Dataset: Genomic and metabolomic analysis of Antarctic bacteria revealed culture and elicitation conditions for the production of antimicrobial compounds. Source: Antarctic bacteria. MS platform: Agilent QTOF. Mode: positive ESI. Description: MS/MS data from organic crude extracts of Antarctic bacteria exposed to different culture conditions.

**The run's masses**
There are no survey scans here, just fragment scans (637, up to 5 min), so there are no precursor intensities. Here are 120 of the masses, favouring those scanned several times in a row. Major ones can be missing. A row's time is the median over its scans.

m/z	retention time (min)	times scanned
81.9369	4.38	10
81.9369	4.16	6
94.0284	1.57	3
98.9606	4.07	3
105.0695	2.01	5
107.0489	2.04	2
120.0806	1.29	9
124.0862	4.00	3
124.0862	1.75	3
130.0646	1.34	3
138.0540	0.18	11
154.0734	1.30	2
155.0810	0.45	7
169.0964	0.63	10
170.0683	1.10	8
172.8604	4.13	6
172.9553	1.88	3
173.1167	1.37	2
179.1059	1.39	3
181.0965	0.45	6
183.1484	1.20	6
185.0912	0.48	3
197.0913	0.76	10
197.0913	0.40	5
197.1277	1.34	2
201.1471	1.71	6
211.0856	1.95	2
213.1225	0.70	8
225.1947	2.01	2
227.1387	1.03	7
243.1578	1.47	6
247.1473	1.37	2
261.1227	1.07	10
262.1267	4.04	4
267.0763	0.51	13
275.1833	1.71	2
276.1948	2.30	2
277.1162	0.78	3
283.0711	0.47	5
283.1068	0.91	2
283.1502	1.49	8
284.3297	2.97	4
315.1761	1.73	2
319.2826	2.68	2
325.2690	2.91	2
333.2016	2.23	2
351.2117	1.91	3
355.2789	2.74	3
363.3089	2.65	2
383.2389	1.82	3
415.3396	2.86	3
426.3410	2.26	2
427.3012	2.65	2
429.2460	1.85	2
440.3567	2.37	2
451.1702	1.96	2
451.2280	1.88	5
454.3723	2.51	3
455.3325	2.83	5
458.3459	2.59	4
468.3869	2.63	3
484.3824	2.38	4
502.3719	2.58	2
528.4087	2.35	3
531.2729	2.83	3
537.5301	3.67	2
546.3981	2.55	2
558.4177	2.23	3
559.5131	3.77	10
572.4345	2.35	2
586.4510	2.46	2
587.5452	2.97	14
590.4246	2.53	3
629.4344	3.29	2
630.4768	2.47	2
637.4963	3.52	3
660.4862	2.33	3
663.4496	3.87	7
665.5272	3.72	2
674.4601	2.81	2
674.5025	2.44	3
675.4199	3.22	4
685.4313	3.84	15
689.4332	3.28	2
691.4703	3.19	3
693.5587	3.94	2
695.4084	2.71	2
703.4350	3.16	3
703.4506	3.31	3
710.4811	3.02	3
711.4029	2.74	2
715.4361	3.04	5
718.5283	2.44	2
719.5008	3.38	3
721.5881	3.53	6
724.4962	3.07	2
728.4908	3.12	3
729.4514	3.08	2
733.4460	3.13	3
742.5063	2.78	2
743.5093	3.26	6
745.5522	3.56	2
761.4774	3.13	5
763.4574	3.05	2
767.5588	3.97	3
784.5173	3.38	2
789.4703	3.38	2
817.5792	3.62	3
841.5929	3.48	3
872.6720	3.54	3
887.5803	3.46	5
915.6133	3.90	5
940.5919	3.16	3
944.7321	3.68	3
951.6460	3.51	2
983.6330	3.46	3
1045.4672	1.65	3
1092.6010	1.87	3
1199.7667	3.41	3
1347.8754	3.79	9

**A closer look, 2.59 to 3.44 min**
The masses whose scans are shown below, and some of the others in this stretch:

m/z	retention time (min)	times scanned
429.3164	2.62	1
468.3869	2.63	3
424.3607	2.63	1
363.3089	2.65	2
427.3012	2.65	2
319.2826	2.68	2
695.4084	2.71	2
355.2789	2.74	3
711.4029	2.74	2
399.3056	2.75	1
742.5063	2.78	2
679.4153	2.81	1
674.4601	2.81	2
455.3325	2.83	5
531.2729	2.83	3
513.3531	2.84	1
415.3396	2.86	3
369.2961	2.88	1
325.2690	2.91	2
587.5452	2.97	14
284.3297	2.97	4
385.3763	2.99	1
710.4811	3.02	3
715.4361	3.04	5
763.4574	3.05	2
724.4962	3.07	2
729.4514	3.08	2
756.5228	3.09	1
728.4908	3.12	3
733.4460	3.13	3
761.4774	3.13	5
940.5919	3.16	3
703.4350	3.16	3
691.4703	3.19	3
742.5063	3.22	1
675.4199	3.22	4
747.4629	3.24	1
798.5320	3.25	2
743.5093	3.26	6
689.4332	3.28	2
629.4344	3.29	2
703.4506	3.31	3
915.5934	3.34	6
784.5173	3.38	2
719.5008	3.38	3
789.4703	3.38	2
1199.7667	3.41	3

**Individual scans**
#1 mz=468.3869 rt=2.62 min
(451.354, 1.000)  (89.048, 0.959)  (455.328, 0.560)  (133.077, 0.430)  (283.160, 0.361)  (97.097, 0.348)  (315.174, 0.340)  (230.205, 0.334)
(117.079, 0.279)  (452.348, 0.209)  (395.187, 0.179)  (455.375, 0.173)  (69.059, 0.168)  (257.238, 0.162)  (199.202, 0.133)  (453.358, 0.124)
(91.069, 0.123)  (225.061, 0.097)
The ion is C24H54NO7+. This scan alone may not settle the call.

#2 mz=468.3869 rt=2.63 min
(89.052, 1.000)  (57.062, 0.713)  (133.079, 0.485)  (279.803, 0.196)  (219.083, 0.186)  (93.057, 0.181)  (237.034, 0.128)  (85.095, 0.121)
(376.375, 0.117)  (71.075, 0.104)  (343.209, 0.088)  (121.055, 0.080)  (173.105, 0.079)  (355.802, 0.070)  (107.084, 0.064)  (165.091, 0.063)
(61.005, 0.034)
Tentative composition C24H54NO7+. This scan alone may not settle the call. Some main peaks are unassigned, so the spectrum may be mixed.

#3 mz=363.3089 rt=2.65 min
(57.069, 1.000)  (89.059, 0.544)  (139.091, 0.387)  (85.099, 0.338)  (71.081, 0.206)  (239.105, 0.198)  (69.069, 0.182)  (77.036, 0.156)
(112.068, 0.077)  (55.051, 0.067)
Likely 3,6,9,12-Tetraoxatetracosan-1-ol, CCCCCCCCCCCCOCCOCCOCCOCCO or a close isomer (C20H42O5, [M+H]+). Likely class: Organooxygen compounds. This scan alone may not settle the call.
Possible structures for C20H42O5 [M+H]+ (probability):
- 3,6,9,12-Tetraoxatetracosan-1-ol, CCCCCCCCCCCCOCCOCCOCCOCCO: 42%
- none of these: 58%
Peaks:
- m/z 69.069 C5H9+
- m/z 57.069 C4H9+

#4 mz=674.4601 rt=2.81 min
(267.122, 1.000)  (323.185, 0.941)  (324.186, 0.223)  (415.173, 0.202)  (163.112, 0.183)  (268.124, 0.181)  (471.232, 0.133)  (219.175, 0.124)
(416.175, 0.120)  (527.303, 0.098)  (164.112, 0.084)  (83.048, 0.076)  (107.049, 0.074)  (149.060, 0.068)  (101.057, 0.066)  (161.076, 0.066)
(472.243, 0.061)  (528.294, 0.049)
Likely CC(C)(C)c1cc(CCC(=O)OCC(CO)(CO)COC(=O)CCc2cc(C(C)(C)C)c(O)c(C(C)(C)C)c2)cc(C(C)(C)C)c1O (C39H60O8, [M+NH4]+). Likely class: Benzene and substituted derivatives.
Possible structures for C39H60O8 [M+NH4]+ (probability):
- CC(C)(C)c1cc(CCC(=O)OCC(CO)(CO)COC(=O)CCc2cc(C(C)(C)C)c(O)c(C(C)(C)C)c2)cc(C(C)(C)C)c1O: 74%
- none of these: 26%
Peaks:
- m/z 323.185 C18H27O5+
- m/z 267.122 C14H19O5+
- m/z 219.175 C15H23O+ from *Cc1cc(C(C)(C)C)c(O)c(C(C)(C)C)c1
- m/z 163.112 C11H15O+
- m/z 149.060 C9H9O2+
- m/z 107.049 C7H7O+ hydroxybenzyl
- m/z 83.048 C5H7O+

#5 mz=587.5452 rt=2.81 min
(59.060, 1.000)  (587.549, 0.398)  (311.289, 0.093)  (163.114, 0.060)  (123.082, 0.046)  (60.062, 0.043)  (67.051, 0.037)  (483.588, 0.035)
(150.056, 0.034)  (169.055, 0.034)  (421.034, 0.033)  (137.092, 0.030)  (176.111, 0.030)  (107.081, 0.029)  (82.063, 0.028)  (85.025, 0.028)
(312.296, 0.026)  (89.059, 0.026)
Tentative composition C36H72N2NaO2+. Another ion of the same compound would help confirm this.
Peaks:
- m/z 587.549 C36H72N2NaO2+ precursor
- m/z 59.060 C2H7N2+

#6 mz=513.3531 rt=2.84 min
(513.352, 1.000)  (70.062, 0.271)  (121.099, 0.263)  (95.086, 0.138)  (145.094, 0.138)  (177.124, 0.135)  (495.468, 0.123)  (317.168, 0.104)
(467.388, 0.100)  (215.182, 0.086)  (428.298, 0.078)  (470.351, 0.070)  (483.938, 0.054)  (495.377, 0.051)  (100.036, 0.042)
Precursor loses HNCO to 470.351. Small ions: 95.086 C7H11+.

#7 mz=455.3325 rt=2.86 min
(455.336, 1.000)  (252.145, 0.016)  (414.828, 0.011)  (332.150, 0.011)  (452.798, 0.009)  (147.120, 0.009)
Tentative composition C24H48NaO6+. This scan alone may not settle the call.

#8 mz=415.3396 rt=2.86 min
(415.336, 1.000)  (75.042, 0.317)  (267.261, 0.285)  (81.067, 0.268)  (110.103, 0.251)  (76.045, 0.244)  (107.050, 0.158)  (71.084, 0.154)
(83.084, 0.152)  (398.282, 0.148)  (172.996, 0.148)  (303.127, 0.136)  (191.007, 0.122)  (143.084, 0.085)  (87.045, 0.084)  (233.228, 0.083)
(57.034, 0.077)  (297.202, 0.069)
Small ions: 87.045 C4H7O2+, 83.084 C6H11+, 75.042 C3H7O2+, 57.034 C3H5O+.

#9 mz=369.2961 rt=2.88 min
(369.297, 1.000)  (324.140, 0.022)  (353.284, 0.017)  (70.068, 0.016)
Likely siloxane background ion. This scan alone may not settle the call.

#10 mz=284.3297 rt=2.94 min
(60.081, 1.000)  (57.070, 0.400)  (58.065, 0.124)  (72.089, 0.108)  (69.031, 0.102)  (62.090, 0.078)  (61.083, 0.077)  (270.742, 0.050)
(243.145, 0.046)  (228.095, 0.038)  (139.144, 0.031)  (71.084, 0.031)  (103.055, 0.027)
Likely cetrimonium, CCCCCCCCCCCCCCCC[N+](C)(C)C or a close isomer (C19H42N, [M]+). Likely class: Organonitrogen compounds.
Peaks:
- m/z 60.081 C3H10N+
- m/z 58.065 C3H8N+
- m/z 57.070 C4H9+

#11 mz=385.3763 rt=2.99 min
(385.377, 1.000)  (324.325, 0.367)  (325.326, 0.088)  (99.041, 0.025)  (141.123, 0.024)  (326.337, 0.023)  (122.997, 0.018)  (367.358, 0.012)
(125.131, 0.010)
Tentative composition C23H49N2O2+. This scan alone may not settle the call.
Possible structures for C23H48N2O2 [M+H]+ (probability):
- N,N-dimethyl-3-(octadecanoylamino)propan-1-amine oxide, CCCCCCCCCCCCCCCCCC(=O)NCCC[N+](C)(C)[O-]: 5%
- CC(C)CCCCCCCCCCCCCCC(=O)NCCC[N+](C)(C)[O-]: 4%
- N-[3-(2-hydroxyethylamino)propyl]octadecanamide, CCCCCCCCCCCCCCCCCC(=O)NCCCNCCO: 4%
- N-[2-(2-hydroxyethylamino)ethyl]nonadecanamide, CCCCCCCCCCCCCCCCCCC(=O)NCCNCCO: 3%
- none of these: 84%
Peaks:
- m/z 385.377 C23H49N2O2+ precursor
- m/z 324.325 C21H42NO+ loss of C2H7NO

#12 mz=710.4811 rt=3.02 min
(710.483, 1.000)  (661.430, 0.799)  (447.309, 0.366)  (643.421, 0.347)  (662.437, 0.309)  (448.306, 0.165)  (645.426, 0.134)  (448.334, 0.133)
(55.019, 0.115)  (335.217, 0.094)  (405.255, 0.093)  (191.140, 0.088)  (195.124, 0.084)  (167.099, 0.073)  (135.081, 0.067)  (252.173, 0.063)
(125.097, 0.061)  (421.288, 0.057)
Small ions: 125.097 C8H13O+, 55.019 C3H3O+.

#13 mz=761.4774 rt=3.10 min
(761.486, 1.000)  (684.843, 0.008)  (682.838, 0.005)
Tentative composition C41H70NaO11+. Another ion of the same compound would help confirm this.

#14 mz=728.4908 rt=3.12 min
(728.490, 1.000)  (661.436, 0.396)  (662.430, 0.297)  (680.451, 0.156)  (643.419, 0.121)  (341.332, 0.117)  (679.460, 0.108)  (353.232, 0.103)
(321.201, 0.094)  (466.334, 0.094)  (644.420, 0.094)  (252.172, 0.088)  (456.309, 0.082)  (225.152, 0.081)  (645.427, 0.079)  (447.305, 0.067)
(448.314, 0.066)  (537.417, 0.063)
Tentative composition C39H70NO11+.
Peaks:
- m/z 728.490 C39H70NO11+ precursor
- m/z 662.430 C37H60NO9+
- m/z 643.419 C38H59O8+
- m/z 537.417 C32H57O6+
- m/z 466.334 C23H48NO8+
- m/z 447.305 C27H43O5+
- m/z 353.232 C20H33O5+

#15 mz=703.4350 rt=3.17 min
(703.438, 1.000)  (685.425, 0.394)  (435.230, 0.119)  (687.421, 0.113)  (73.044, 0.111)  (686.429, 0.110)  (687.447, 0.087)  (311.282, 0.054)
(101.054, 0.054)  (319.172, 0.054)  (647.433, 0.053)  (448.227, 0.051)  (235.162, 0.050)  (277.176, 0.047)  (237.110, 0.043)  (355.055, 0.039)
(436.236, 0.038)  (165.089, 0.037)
Precursor loses H2O to 685.425.

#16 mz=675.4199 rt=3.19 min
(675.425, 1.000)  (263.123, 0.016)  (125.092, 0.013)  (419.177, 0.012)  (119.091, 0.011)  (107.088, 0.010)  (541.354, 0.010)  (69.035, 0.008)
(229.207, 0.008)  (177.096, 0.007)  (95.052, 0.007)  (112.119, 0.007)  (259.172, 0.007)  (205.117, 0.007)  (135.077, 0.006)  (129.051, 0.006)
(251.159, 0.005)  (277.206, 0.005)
Tentative composition C40H60NaO7+. This scan alone may not settle the call.

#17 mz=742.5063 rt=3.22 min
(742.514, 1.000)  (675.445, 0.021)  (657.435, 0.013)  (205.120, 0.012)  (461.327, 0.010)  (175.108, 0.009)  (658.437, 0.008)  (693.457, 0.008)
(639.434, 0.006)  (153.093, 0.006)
Tentative composition C40H72NO11+.
Peaks:
- m/z 742.514 C40H72NO11+ precursor
- m/z 693.457 C39H65O10+
- m/z 675.445 C39H63O9+
- m/z 657.435 C39H61O8+
- m/z 461.327 C28H45O5+
- m/z 205.120 C13H17O2+

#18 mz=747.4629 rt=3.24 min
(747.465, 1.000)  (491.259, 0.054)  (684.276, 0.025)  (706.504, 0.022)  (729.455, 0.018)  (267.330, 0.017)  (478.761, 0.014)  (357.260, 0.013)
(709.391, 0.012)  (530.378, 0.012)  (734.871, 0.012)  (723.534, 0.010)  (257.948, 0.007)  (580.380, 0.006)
Tentative composition C40H68NaO11+. This scan alone may not settle the call.

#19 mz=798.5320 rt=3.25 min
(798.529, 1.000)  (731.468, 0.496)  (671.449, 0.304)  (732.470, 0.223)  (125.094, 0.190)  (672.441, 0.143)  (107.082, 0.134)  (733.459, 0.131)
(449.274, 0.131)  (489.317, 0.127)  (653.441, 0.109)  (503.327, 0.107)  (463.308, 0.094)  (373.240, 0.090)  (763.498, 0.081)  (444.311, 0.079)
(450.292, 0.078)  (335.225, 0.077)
The ion is C43H76NO12+. This scan alone may not settle the call.
Peaks:
- m/z 798.529 C43H76NO12+ precursor
- m/z 763.498 C43H71O11+ loss of H2O + NH3
- m/z 731.468 C42H67O10+
- m/z 671.449 C40H63O8+
- m/z 489.317 C29H45O6+
- m/z 463.308 C27H43O6+
- m/z 449.274 C22H41O9+
- m/z 444.311 C27H42NO4+

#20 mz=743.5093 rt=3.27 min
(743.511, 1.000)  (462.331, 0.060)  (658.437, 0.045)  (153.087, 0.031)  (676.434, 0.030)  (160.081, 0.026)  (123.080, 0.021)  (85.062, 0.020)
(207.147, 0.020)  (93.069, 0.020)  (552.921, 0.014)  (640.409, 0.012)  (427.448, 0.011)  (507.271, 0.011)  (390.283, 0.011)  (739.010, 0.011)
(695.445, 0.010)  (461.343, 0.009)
Tentative composition C40H72NO11+. What was isolated is the M+1 isotope of that ion.

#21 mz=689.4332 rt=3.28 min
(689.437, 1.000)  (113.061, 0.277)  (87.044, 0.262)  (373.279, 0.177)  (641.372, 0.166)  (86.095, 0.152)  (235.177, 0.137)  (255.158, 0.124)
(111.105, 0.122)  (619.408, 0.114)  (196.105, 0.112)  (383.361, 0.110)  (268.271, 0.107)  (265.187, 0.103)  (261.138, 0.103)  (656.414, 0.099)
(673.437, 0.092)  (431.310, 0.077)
Small ions: 87.044 C4H7O2+, 86.095 C5H12N+. Possible markers: 86.095 (leucine or isoleucine immonium).

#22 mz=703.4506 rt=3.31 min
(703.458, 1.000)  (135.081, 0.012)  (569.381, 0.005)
C42H64NaO7+; most likely C42H64O7 as [M+Na]+. No structure assigned. This scan alone may not settle the call.
Possible structures for C42H64O7 [M+Na]+ (probability):
- CCCCCCCCCCCCCCCCCC(=O)OCC(O)C1OC(c2ccc(C)c(C)c2)OC2COC(c3ccc(C)c(C)c3)OC21: 35%
- none of these: 65%
Peaks:
- m/z 703.458 C42H64NaO7+ precursor
- m/z 135.081 C9H11O+

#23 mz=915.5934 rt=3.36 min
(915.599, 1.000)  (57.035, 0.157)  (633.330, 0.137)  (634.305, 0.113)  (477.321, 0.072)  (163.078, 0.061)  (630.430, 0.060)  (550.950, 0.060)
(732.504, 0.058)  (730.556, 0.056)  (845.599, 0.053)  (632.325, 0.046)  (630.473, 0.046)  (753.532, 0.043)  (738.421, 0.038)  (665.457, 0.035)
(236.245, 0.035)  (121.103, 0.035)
Tentatively the lipid PI 40:4 (C49H87O13P, [M+H]+).
Peaks:
- m/z 915.599 C49H88O13P+ precursor
- m/z 477.321 C28H45O6+
- m/z 57.035 C3H5O+

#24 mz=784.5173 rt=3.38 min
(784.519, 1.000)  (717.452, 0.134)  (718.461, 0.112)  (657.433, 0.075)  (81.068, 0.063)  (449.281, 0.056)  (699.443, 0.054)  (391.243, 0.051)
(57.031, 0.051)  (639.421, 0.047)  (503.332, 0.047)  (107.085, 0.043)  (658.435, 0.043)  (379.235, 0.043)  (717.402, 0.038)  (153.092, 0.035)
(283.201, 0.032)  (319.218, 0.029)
Tentative composition C42H74NO12+. This scan alone may not settle the call.
Peaks:
- m/z 784.519 C42H74NO12+ precursor
- m/z 717.452 C41H65O10+
- m/z 699.443 C41H63O9+
- m/z 657.433 C39H61O8+
- m/z 639.421 C39H59O7+
- m/z 503.332 C30H47O6+
- m/z 107.085 C8H11+

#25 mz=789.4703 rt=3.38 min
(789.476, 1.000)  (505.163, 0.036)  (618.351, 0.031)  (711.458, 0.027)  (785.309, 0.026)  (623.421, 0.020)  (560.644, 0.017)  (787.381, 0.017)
C42H70NaO12+; most likely C42H70O12 as [M+Na]+. No structure assigned. This scan alone may not settle the call.
Possible structures for C42H70O12 [M+Na]+ (probability):
- COC1CC(CC2CCC(C)C(C(C)C(=O)O)O2)OC2(OC(C)(C3CCC(C)(C4OC(C5OC(O)(COC(C)=O)C(C)CC5C)CC4C)O3)CC2C)C1C: 10%
- COC1CC(C)OC(CCC(C)C(O)C(C)C2OC(=O)C=CC(C)=CC(O)C(OC)CC3C=CCC(CC(OC)C4(CO4)C(OC)CC(OC)C2C)O3)C1: 4%
- COC1CC(CC(O)CCC(C)C=C(C)C(=O)O)OC2(OC(C)(C3CCC(C)(C4OC(C5OC(O)(COC(C)=O)C(C)CC5C)CC4C)O3)CC2C)C1C (in silico): 3%
- none of these: 83%
Peaks:
- m/z 789.476 C42H70NaO12+ precursor
- m/z 623.421 C37H60NaO6+
- m/z 505.163 C23H30NaO11+

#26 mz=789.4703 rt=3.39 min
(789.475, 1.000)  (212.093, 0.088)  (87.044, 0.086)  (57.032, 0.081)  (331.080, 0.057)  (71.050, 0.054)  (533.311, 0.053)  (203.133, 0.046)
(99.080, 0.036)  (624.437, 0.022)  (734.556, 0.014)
C42H70NaO12+; most likely C42H70O12 as [M+Na]+. No structure assigned. This scan alone may not settle the call.
Possible structures for C42H70O12 [M+Na]+ (probability):
- COC1CC(CC2CCC(C)C(C(C)C(=O)O)O2)OC2(OC(C)(C3CCC(C)(C4OC(C5OC(O)(COC(C)=O)C(C)CC5C)CC4C)O3)CC2C)C1C: 10%
- COC1CC(C)OC(CCC(C)C(O)C(C)C2OC(=O)C=CC(C)=CC(O)C(OC)CC3C=CCC(CC(OC)C4(CO4)C(OC)CC(OC)C2C)O3)C1: 4%
- COC1CC(CC(O)CCC(C)C=C(C)C(=O)O)OC2(OC(C)(C3CCC(C)(C4OC(C5OC(O)(COC(C)=O)C(C)CC5C)CC4C)O3)CC2C)C1C (in silico): 3%
- none of these: 83%
Peaks:
- m/z 789.475 C42H70NaO12+ precursor
- m/z 99.080 C6H11O+
- m/z 87.044 C4H7O2+
- m/z 71.050 C4H7O+
- m/z 57.032 C3H5O+

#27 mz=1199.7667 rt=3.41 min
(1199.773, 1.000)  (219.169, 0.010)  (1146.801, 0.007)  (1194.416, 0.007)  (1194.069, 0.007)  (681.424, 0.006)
Tentative composition C73H108NaO12+. This scan alone may not settle the call.

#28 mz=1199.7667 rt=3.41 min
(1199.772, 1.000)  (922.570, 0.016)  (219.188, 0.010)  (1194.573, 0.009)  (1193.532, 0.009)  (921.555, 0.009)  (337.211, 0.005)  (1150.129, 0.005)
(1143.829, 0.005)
The ion is C73H108NaO12+. This scan alone may not settle the call.

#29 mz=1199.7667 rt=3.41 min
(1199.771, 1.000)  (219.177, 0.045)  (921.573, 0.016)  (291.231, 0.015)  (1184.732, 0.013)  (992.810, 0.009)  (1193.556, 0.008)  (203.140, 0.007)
Tentative composition C73H108NaO12+.

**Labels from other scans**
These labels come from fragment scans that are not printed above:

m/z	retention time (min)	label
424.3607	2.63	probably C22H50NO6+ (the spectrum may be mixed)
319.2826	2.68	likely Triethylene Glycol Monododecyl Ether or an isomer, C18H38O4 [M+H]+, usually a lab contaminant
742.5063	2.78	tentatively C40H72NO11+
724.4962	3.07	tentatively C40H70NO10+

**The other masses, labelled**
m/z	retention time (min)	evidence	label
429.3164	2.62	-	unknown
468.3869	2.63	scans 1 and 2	probably C24H54NO7+
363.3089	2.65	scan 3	likely 3,6,9,12-Tetraoxatetracosan-1-ol or an isomer, C20H42O5 [M+H]+, usually a lab contaminant
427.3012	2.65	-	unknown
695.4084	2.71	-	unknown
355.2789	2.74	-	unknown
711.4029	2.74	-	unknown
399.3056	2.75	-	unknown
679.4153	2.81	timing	probably [M+Na]+ of the molecule that gives 674.4601 (C39H60O8), usually a lab contaminant
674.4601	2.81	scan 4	likely CC(C)(C)c1cc(CCC(=O)OCC(CO)(CO)COC(=O)CCc2cc(C(C)(C)C)c(O)c(C(C)(C)C)c2)cc(C(C)(C)C)c1O, C39H60O8 [M+NH4]+, usually a lab contaminant
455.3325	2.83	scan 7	tentatively C24H48NaO6+
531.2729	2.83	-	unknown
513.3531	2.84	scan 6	unknown
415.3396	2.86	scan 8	unknown
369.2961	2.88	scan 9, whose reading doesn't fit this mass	unknown
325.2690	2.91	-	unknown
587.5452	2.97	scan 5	tentatively C36H72N2NaO2+
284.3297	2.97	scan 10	likely cetrimonium or an isomer, C19H42N [M]+, usually a lab contaminant
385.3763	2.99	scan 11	tentatively C23H49N2O2+
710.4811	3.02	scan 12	unknown
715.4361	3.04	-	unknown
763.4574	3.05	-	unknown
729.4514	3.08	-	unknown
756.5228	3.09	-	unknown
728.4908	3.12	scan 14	tentatively C39H70NO11+
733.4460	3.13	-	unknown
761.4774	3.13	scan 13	tentatively C41H70NaO11+
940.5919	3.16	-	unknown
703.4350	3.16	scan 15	unknown
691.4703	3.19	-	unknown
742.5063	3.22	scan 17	tentatively C40H72NO11+
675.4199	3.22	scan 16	tentatively C40H60NaO7+
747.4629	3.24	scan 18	tentatively C40H68NaO11+
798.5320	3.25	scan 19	probably C43H76NO12+
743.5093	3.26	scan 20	perhaps an isotope peak of C40H72NO11+
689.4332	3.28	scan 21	unknown
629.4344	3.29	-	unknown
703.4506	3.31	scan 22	probably C42H64O7 [M+Na]+
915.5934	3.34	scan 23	tentatively PI 40:4, C49H87O13P [M+H]+
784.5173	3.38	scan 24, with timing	probably [M+NH4]+ of the molecule that gives 789.4703 (C42H70O12)
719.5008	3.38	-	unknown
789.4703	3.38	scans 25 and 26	probably C42H70O12 [M+Na]+
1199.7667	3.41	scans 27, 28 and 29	tentatively C73H108NaO12+

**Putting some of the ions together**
- At 2.81 min, 2 masses probably come from one molecule, likely CC(C)(C)c1cc(CCC(=O)OCC(CO)(CO)COC(=O)CCc2cc(C(C)(C)C)c(O)c(C(C)(C)C)c2)cc(C(C)(C)C)c1O (C39H60O8), usually a lab contaminant: 674.4601 [M+NH4]+ and 679.4153 [M+Na]+.
- At 3.38 min, 2 masses probably come from one molecule, C42H70O12: 789.4703 [M+Na]+ and 784.5173 [M+NH4]+.